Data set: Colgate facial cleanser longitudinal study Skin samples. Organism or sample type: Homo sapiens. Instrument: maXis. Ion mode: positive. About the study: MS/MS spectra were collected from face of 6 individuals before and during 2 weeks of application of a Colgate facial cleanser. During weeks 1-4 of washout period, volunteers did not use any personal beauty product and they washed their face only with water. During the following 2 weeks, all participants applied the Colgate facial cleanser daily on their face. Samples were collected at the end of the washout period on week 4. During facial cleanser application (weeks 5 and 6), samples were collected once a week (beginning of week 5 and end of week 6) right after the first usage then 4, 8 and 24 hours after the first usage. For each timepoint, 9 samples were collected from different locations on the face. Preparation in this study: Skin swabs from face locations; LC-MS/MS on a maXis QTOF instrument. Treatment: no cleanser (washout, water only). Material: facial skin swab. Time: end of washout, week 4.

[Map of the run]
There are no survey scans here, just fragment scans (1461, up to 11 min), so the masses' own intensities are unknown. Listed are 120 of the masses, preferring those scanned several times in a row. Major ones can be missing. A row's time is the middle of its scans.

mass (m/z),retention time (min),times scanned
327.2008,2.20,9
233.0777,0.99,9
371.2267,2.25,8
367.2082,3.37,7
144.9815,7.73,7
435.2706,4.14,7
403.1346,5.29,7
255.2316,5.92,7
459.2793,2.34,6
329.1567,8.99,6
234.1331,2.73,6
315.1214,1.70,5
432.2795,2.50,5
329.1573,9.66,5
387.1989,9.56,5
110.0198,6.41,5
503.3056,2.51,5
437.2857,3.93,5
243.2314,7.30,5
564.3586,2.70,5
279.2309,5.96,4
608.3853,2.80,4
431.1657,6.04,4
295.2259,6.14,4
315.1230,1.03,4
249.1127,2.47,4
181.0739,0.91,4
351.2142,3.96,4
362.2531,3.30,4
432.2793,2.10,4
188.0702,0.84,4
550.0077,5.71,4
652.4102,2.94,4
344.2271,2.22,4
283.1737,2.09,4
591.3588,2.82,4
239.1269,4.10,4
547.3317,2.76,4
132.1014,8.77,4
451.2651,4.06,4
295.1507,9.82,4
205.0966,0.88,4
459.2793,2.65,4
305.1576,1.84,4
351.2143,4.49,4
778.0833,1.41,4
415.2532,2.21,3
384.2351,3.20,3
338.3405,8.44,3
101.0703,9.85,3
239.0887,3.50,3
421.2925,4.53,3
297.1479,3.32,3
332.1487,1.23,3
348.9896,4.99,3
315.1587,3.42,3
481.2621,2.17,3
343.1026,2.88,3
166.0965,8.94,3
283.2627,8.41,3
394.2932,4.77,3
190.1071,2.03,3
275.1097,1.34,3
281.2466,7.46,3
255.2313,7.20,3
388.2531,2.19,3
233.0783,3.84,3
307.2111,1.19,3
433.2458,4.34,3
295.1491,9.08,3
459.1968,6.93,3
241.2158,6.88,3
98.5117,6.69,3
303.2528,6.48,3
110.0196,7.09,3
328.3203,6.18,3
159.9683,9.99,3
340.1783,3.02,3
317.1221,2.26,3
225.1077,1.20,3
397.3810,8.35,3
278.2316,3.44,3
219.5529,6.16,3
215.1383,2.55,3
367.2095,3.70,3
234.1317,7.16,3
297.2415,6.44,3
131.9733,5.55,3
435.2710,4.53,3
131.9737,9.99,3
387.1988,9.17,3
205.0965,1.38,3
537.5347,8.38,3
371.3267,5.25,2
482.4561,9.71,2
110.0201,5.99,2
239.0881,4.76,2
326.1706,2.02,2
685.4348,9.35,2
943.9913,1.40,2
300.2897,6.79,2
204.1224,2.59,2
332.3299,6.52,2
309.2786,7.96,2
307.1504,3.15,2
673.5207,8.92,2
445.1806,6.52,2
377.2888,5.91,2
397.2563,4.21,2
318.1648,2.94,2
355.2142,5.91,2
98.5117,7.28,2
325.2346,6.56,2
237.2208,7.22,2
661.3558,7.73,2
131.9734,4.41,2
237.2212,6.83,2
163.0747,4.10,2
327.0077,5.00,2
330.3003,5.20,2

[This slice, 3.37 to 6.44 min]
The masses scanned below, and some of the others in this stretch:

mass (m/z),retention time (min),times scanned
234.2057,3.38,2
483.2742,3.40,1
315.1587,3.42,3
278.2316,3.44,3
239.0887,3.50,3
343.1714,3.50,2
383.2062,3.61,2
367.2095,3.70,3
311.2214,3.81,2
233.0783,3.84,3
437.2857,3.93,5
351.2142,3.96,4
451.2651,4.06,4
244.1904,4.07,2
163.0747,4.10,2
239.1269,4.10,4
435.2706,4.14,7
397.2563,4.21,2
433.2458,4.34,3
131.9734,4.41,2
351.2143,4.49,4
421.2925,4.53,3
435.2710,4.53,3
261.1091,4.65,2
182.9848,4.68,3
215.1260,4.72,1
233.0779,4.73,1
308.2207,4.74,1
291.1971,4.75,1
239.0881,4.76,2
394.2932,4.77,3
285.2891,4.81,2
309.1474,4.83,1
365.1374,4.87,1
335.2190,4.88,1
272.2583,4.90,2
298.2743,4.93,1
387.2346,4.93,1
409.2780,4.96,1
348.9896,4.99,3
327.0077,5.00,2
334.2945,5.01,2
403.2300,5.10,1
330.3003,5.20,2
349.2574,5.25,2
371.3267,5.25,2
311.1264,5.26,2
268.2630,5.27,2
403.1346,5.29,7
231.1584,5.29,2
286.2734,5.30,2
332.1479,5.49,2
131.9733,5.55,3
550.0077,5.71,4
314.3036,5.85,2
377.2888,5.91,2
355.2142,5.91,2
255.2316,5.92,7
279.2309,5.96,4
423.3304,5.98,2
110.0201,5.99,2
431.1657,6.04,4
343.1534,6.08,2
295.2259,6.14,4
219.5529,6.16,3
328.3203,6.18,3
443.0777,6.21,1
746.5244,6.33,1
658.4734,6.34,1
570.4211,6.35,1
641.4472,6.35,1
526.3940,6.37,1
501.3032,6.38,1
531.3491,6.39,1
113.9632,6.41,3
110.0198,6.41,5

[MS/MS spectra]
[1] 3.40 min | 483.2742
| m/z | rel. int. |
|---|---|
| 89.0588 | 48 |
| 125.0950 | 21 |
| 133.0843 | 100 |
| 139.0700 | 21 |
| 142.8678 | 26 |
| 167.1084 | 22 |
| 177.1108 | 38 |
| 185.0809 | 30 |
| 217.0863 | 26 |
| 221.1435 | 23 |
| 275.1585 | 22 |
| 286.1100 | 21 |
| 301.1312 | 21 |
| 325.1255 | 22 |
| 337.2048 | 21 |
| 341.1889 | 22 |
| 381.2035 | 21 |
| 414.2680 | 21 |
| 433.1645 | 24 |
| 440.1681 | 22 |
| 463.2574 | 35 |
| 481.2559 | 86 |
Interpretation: Fragments with one fitting formula: 89.0588 C4H9O2+.

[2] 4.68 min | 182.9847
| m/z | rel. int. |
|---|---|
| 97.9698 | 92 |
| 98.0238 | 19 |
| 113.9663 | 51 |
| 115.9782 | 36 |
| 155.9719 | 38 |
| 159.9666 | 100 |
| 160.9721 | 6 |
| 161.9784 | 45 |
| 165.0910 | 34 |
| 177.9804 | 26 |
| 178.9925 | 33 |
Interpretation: Likely inorganic or metal-containing ion. This scan alone may not settle the call.

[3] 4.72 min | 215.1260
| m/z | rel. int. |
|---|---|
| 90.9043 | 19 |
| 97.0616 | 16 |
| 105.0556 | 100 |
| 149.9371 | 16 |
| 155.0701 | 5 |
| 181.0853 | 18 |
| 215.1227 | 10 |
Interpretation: Tentative formulas, best first: C11H19O4+ 0.09.

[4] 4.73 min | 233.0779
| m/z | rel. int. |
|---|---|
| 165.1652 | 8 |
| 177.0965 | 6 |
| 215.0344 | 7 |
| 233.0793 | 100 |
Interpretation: Composition C11H14NaO4+; not identified further. This scan alone may not settle the call.

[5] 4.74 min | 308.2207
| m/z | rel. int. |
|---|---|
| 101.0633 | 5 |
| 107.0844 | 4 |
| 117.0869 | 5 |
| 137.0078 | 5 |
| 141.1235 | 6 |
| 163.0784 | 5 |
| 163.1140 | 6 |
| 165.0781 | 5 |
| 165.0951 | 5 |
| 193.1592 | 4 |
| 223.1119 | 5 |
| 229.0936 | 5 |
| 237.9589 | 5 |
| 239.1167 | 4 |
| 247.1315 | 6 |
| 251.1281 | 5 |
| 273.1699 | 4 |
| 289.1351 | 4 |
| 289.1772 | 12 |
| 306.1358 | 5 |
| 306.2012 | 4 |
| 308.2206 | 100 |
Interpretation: Best ion formula, uncertain: C18H30NO3+.

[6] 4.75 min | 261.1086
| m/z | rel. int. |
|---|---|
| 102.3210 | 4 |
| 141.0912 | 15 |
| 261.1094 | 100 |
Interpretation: Best ion formula, uncertain: C13H18NaO4+. This scan alone may not settle the call.
Structure candidates for C13H18O4 [M+Na]+, most likely first:
- 10% 2-phenylethyl 3-hydroperoxy-3-methylbutanoate, CC(C)(CC(=O)OCCc1ccccc1)OO
- 90% not listed
Peaks:
- 141.0912: C8H13O2+
- 261.1094: C13H18NaO4+ precursor

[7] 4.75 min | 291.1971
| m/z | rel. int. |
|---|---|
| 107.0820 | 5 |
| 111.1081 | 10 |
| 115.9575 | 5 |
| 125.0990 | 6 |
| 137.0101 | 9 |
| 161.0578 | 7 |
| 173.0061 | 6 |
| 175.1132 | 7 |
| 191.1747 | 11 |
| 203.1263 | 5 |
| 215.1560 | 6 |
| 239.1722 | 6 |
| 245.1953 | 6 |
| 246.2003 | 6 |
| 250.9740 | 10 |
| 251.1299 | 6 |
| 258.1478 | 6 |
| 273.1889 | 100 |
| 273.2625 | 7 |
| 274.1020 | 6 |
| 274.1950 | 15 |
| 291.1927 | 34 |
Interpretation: Composition C18H27O3+; not identified further. This scan alone may not settle the call.

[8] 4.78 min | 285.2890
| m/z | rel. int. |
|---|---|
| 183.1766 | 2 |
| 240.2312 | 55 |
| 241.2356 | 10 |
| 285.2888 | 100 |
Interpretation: C17H37N2O+; most likely C17H36N2O as [M+H]+. No structure assigned. This scan alone may not settle the call.
Structure candidates for C17H36N2O [M+H]+, most likely first:
- 9% N-[3-(Dimethylamino)propyl]dodecanamide, CCCCCCCCCCCC(=O)NCCCN(C)C
- 4% N-[2-(dimethylamino)ethyl]tridecanamide, CCCCCCCCCCCCC(=O)NCCN(C)C
- 3% N-[3-(ethylamino)propyl]dodecanamide, CCCCCCCCCCCC(=O)NCCCNCC
- 84% not listed
Peaks:
- 240.2312: C15H30NO+ (loss of C2H7N)
- 285.2888: C17H37N2O+ precursor

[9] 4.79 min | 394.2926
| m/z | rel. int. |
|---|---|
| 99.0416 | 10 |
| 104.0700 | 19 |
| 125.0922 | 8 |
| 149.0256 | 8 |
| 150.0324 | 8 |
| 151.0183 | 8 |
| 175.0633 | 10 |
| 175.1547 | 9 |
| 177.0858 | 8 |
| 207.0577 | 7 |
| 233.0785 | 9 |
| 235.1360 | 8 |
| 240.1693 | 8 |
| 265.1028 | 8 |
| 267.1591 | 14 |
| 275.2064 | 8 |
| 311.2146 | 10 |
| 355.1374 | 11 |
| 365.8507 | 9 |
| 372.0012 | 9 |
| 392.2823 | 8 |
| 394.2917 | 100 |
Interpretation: Best ion formula, uncertain: C23H40NO4+. This scan alone may not settle the call.

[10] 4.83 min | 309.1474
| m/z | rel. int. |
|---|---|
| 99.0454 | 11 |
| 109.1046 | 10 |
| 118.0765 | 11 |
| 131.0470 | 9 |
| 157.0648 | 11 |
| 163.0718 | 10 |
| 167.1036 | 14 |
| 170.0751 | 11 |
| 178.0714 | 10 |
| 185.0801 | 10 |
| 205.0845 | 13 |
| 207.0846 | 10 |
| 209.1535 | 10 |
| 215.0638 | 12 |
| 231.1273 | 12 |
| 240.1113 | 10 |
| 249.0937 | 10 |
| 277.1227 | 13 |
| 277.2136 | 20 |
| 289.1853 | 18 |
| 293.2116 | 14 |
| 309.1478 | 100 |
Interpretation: Best ion formula, uncertain: C20H21O3+. This scan alone may not settle the call.

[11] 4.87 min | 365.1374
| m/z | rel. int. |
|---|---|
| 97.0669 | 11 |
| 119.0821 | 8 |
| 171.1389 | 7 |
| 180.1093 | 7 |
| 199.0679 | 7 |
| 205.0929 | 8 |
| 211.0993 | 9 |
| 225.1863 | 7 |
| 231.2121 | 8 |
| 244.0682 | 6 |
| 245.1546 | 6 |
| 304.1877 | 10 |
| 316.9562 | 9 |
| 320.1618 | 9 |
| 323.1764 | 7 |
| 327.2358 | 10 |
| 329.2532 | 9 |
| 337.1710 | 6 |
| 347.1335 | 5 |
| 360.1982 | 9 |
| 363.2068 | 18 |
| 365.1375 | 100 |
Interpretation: Best ion formula, uncertain: C20H22NaO5+. This ion alone may not settle the call.

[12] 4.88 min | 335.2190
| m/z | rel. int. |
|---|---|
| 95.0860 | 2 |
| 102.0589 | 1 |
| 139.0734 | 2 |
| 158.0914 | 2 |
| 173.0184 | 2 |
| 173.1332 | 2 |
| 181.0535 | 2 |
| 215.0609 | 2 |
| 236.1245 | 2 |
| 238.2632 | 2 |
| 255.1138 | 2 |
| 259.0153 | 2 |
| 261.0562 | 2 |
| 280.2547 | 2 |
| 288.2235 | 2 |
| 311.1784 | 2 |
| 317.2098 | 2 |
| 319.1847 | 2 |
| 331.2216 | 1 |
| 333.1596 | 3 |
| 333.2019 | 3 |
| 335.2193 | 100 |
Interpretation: Best ion formula, uncertain: C18H32NaO4+. This scan alone may not settle the call.

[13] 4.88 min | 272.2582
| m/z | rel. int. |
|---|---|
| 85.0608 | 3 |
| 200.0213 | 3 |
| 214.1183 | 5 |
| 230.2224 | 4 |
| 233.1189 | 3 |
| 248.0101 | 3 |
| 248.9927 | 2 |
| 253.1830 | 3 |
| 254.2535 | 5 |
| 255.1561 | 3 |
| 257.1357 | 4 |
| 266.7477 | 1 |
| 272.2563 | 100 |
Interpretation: Best ion formula, uncertain: C16H34NO2+.

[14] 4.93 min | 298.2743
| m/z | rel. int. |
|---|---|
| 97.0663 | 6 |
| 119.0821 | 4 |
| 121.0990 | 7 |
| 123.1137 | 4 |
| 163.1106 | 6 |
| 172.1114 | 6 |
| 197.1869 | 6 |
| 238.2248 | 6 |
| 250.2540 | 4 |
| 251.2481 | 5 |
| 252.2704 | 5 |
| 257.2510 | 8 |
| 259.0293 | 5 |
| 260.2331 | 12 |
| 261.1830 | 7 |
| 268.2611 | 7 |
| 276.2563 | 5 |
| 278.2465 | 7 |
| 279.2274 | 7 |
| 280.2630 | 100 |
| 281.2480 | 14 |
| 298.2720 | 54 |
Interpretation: C18H36NO2+; most likely C18H35NO2 as [M+H]+. No structure assigned.
Peaks:
- 163.1106: C11H15O+
- 250.2540: C17H32N+ (loss of CH4O2)
- 268.2611: C17H34NO+ (loss of CH2O)
- 280.2630: C18H34NO+ (loss of H2O)
- 281.2480: C18H33O2+ (loss of NH3)
- 298.2720: C18H36NO2+ precursor

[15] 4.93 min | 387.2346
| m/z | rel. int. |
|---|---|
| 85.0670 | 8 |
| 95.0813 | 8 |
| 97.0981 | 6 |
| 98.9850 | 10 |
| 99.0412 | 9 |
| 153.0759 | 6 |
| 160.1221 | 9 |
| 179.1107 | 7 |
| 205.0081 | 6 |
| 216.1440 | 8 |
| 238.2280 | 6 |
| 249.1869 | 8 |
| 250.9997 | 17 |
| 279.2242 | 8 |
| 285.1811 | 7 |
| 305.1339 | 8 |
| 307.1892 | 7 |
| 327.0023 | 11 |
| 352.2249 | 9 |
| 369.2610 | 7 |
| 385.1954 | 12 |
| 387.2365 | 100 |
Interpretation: Composition C18H36NaO7+; not identified further. This ion alone may not settle the call.

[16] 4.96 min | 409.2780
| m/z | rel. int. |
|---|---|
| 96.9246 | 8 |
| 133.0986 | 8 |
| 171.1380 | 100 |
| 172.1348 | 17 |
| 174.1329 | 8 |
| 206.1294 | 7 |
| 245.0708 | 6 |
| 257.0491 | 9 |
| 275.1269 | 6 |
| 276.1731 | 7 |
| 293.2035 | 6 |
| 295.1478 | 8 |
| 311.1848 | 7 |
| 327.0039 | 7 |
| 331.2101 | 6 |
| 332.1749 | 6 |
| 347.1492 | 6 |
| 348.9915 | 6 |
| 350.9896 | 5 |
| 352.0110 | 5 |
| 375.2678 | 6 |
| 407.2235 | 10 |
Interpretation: Best ion formula, uncertain: C20H41O8+.
Structure candidates for C20H40O8 [M+H]+, most likely first:
- 14% CCCCCCCC(=O)OCCOCCOCCOCCOCCOCCO
- 11% CCCCC(CC)C(=O)OCCOCCOCCOCCOCCOCCO
- 75% not listed
Peaks:
- 171.1380: C10H19O2+
- 311.1848: C17H27O5+
- 331.2101: C17H31O6+

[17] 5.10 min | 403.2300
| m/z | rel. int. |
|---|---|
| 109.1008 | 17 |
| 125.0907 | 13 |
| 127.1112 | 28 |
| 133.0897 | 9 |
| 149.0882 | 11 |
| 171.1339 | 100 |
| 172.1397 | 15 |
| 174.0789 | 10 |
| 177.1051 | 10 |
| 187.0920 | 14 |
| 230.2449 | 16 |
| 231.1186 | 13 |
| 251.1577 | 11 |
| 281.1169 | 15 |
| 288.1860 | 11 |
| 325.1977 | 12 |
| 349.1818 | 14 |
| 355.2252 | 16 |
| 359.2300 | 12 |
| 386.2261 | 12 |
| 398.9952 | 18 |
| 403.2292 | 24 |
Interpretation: Neutral losses: CH4S to 355.2252. Fragments with one fitting formula: 109.1008 C8H13+.

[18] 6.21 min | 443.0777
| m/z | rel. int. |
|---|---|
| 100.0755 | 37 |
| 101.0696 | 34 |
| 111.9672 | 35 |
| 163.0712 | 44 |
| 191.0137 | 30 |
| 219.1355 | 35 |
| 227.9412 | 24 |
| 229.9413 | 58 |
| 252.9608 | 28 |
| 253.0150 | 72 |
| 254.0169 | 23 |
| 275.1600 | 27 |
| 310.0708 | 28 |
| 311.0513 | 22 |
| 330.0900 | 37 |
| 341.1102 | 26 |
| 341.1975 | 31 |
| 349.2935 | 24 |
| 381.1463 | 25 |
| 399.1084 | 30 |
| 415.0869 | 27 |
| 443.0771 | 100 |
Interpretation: Fragments with one fitting formula: 101.0696 C4H9N2O+.

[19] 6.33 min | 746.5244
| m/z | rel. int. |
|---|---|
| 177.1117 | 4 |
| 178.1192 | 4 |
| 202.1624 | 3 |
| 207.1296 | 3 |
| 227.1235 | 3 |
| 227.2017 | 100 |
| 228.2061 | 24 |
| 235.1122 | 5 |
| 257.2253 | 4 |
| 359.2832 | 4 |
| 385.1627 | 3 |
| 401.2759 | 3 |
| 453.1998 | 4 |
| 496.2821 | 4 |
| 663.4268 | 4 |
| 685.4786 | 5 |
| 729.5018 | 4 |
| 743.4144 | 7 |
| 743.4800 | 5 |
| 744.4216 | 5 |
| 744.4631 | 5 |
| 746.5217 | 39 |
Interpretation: Tentatively CCCCCCCCCCCC(=O)OCCOCCOCCOCCOCCOCCOCCOCCOCCOCCOCCOCCO or a related isomer (C36H72O14, [M+NH4]+). This scan alone may not settle the call.
Peaks:
- 177.1117: C8H17O4+
- 227.2017: C14H27O2+
- 235.1122: C17H15O+
- 746.5217: C36H76NO14+ precursor

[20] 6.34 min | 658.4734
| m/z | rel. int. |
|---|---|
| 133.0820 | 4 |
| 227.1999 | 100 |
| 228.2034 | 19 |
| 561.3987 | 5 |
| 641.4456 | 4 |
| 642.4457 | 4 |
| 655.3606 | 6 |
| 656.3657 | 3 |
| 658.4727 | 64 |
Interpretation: Tentatively CCCCCCCCCCCC(=O)OCCOCCOCCOCCOCCOCCOCCOCCOCCOCCO or a related isomer (C32H64O12, [M+NH4]+).
Peaks:
- 227.1999: C14H27O2+
- 561.3987: C30H57O9+
- 641.4456: C32H65O12+ (loss of NH3)
- 642.4457: C31H64NO12+ (loss of CH4)
- 658.4727: C32H68NO12+ precursor

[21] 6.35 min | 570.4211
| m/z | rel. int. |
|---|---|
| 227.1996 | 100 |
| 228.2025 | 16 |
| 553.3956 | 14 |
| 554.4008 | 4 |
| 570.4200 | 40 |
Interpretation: [M+NH4]+ of C28H56O10; probably CCCCCCCCCCCC(=O)OCCOCCOCCOCCOCCOCCOCCOCCO or a near isomer.
Peaks:
- 227.1996: C14H27O2+
- 553.3956: C28H57O10+ (loss of NH3)
- 570.4200: C28H60NO10+ precursor

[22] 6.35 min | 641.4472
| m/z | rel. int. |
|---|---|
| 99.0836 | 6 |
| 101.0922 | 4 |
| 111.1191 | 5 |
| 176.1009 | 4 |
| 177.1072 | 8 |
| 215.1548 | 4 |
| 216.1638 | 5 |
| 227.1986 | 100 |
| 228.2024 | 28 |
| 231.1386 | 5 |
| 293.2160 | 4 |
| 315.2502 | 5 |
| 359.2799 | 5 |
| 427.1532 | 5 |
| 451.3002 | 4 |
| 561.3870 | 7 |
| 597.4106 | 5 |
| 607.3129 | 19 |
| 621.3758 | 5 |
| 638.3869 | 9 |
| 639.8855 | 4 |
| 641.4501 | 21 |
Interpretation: Elutes with scan 20, and together they fit one molecule, C32H64O12, as [M+NH4]+ there and [M+H]+ here. That would make the ion C32H65O12+.
Structure candidates for C32H64O12 [M+H]+, most likely first:
- 37% CCCCCCCCCCCC(=O)OCCOCCOCCOCCOCCOCCOCCOCCOCCOCCO
- 63% not listed
Peaks:
- 227.1986: C14H27O2+
- 231.1386: C15H19O2+
- 315.2502: C18H35O4+
- 359.2799: C20H39O5+
- 641.4501: C32H65O12+ precursor

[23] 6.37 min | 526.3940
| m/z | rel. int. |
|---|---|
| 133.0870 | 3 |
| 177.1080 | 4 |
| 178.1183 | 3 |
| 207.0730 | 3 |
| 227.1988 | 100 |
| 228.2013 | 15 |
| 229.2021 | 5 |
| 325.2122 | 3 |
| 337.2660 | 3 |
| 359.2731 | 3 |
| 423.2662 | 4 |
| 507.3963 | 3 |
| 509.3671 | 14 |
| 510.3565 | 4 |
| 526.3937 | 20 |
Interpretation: Tentatively CCCCCCCCCCCC(=O)OCCOCCOCCOCCOCCOCCOCCO or a related isomer (C26H52O9, [M+NH4]+). Class: Fatty Acyls.
Peaks:
- 227.1988: C14H27O2+
- 509.3671: C26H53O9+ (loss of NH3)
- 526.3937: C26H56NO9+ precursor

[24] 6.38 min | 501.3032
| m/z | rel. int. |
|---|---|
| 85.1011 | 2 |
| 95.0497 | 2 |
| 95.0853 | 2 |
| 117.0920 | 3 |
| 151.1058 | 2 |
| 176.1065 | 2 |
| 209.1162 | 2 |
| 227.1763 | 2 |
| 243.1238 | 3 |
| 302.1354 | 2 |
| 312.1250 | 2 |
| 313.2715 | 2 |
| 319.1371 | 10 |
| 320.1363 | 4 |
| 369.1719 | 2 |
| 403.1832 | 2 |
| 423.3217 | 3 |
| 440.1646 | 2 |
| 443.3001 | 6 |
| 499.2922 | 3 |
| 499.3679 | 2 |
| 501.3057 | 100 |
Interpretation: Composition C24H46NaO9+; not identified further. This scan alone may not settle the call.

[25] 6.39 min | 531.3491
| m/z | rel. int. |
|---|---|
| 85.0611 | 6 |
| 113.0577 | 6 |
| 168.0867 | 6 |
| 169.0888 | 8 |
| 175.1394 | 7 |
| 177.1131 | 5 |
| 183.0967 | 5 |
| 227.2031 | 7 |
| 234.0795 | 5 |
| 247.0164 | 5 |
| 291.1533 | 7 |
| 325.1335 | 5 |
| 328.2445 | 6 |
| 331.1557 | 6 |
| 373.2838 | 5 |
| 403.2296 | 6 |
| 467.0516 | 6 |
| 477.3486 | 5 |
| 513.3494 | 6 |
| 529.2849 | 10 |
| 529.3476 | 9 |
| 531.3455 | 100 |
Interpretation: Comes out with scan 23, and together they fit one molecule, C26H52O9, as [M+NH4]+ there and [M+Na]+ here. So this ion is probably C26H52NaO9+.

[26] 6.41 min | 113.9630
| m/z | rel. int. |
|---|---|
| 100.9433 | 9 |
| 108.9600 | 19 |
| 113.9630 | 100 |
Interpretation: Likely inorganic or metal-containing ion. This scan alone may not settle the call.

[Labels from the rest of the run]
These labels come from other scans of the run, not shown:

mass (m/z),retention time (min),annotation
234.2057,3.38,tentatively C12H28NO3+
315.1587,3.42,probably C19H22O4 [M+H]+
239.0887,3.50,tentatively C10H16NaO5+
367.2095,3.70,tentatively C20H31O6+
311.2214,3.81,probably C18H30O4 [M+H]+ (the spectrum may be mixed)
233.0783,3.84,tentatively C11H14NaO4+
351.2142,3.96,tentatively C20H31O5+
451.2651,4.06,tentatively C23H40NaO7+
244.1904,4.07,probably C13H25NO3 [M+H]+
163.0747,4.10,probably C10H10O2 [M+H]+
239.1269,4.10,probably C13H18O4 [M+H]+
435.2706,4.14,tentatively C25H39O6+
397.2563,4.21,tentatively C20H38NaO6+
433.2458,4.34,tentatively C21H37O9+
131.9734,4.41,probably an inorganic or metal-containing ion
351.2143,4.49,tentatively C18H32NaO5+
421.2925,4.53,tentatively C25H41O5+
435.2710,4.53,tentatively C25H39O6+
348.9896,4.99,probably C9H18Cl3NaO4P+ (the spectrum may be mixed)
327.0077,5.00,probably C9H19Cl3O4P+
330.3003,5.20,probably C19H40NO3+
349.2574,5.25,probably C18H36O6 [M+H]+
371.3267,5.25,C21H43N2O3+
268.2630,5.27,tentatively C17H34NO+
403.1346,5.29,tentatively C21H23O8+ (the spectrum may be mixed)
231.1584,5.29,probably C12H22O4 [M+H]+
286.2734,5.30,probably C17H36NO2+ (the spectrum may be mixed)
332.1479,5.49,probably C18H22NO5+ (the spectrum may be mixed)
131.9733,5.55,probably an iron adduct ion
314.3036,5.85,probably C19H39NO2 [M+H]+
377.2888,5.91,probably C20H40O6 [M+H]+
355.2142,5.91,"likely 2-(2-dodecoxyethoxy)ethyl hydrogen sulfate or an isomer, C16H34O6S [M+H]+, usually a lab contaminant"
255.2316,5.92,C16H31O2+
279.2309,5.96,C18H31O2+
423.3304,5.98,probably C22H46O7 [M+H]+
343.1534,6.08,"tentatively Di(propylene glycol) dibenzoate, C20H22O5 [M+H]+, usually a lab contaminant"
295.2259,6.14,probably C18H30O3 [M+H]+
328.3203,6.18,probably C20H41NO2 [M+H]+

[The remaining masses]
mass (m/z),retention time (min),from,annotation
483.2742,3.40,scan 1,not assigned
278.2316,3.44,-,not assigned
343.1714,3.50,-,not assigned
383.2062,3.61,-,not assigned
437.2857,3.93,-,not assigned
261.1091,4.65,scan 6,tentatively C13H18NaO4+
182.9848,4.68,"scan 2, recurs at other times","probably an inorganic or metal-containing ion (perhaps background, or a peak's tail)"
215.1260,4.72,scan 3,not assigned
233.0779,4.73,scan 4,probably C11H14NaO4+
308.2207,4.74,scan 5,tentatively C18H30NO3+
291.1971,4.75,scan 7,probably C18H27O3+
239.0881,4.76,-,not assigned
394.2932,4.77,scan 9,tentatively C23H40NO4+
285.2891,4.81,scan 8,probably C17H36N2O [M+H]+
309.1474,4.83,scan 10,tentatively C20H21O3+
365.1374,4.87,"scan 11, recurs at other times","tentatively C20H22NaO5+ (perhaps background, or a peak's tail)"
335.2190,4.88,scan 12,tentatively C18H32NaO4+
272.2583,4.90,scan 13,tentatively C16H34NO2+
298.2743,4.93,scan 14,probably C18H35NO2 [M+H]+
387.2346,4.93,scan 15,probably C18H36NaO7+
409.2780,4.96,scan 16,tentatively C20H41O8+
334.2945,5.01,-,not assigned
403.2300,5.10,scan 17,not assigned
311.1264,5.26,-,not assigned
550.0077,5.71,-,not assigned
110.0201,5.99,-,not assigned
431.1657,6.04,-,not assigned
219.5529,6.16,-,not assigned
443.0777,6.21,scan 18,not assigned
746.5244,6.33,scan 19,"tentatively CCCCCCCCCCCC(=O)OCCOCCOCCOCCOCCOCCOCCOCCOCCOCCOCCOCCO or an isomer, C36H72O14 [M+NH4]+, usually a lab contaminant"
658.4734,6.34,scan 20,"tentatively CCCCCCCCCCCC(=O)OCCOCCOCCOCCOCCOCCOCCOCCOCCOCCO or an isomer, C32H64O12 [M+NH4]+, usually a lab contaminant"
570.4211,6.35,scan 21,"likely CCCCCCCCCCCC(=O)OCCOCCOCCOCCOCCOCCOCCOCCO or an isomer, C28H56O10 [M+NH4]+, usually a lab contaminant"
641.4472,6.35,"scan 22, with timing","probably [M+H]+ of the molecule that gives 658.4734 (C32H64O12), usually a lab contaminant"
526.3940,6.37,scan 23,"tentatively CCCCCCCCCCCC(=O)OCCOCCOCCOCCOCCOCCOCCO or an isomer, C26H52O9 [M+NH4]+, usually a lab contaminant"
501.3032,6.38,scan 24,probably C24H46NaO9+
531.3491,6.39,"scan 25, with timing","probably [M+Na]+ of the molecule that gives 526.3940 (tentatively CCCCCCCCCCCC(=O)OCCOCCOCCOCCOCCOCCOCCO or an isomer), usually a lab contaminant"
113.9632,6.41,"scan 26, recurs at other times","probably an inorganic or metal-containing ion (perhaps background, or a peak's tail)"
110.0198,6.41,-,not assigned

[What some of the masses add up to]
- At 6.34 min, 2 masses probably come from one molecule, tentatively CCCCCCCCCCCC(=O)OCCOCCOCCOCCOCCOCCOCCOCCOCCOCCO or an isomer (C32H64O12), usually a lab contaminant: 658.4734 [M+NH4]+ and 641.4472 [M+H]+.
- At 6.37 min, 2 masses probably come from one molecule, tentatively CCCCCCCCCCCC(=O)OCCOCCOCCOCCOCCOCCOCCO or an isomer (C26H52O9), usually a lab contaminant: 526.3940 [M+NH4]+ and 531.3491 [M+Na]+.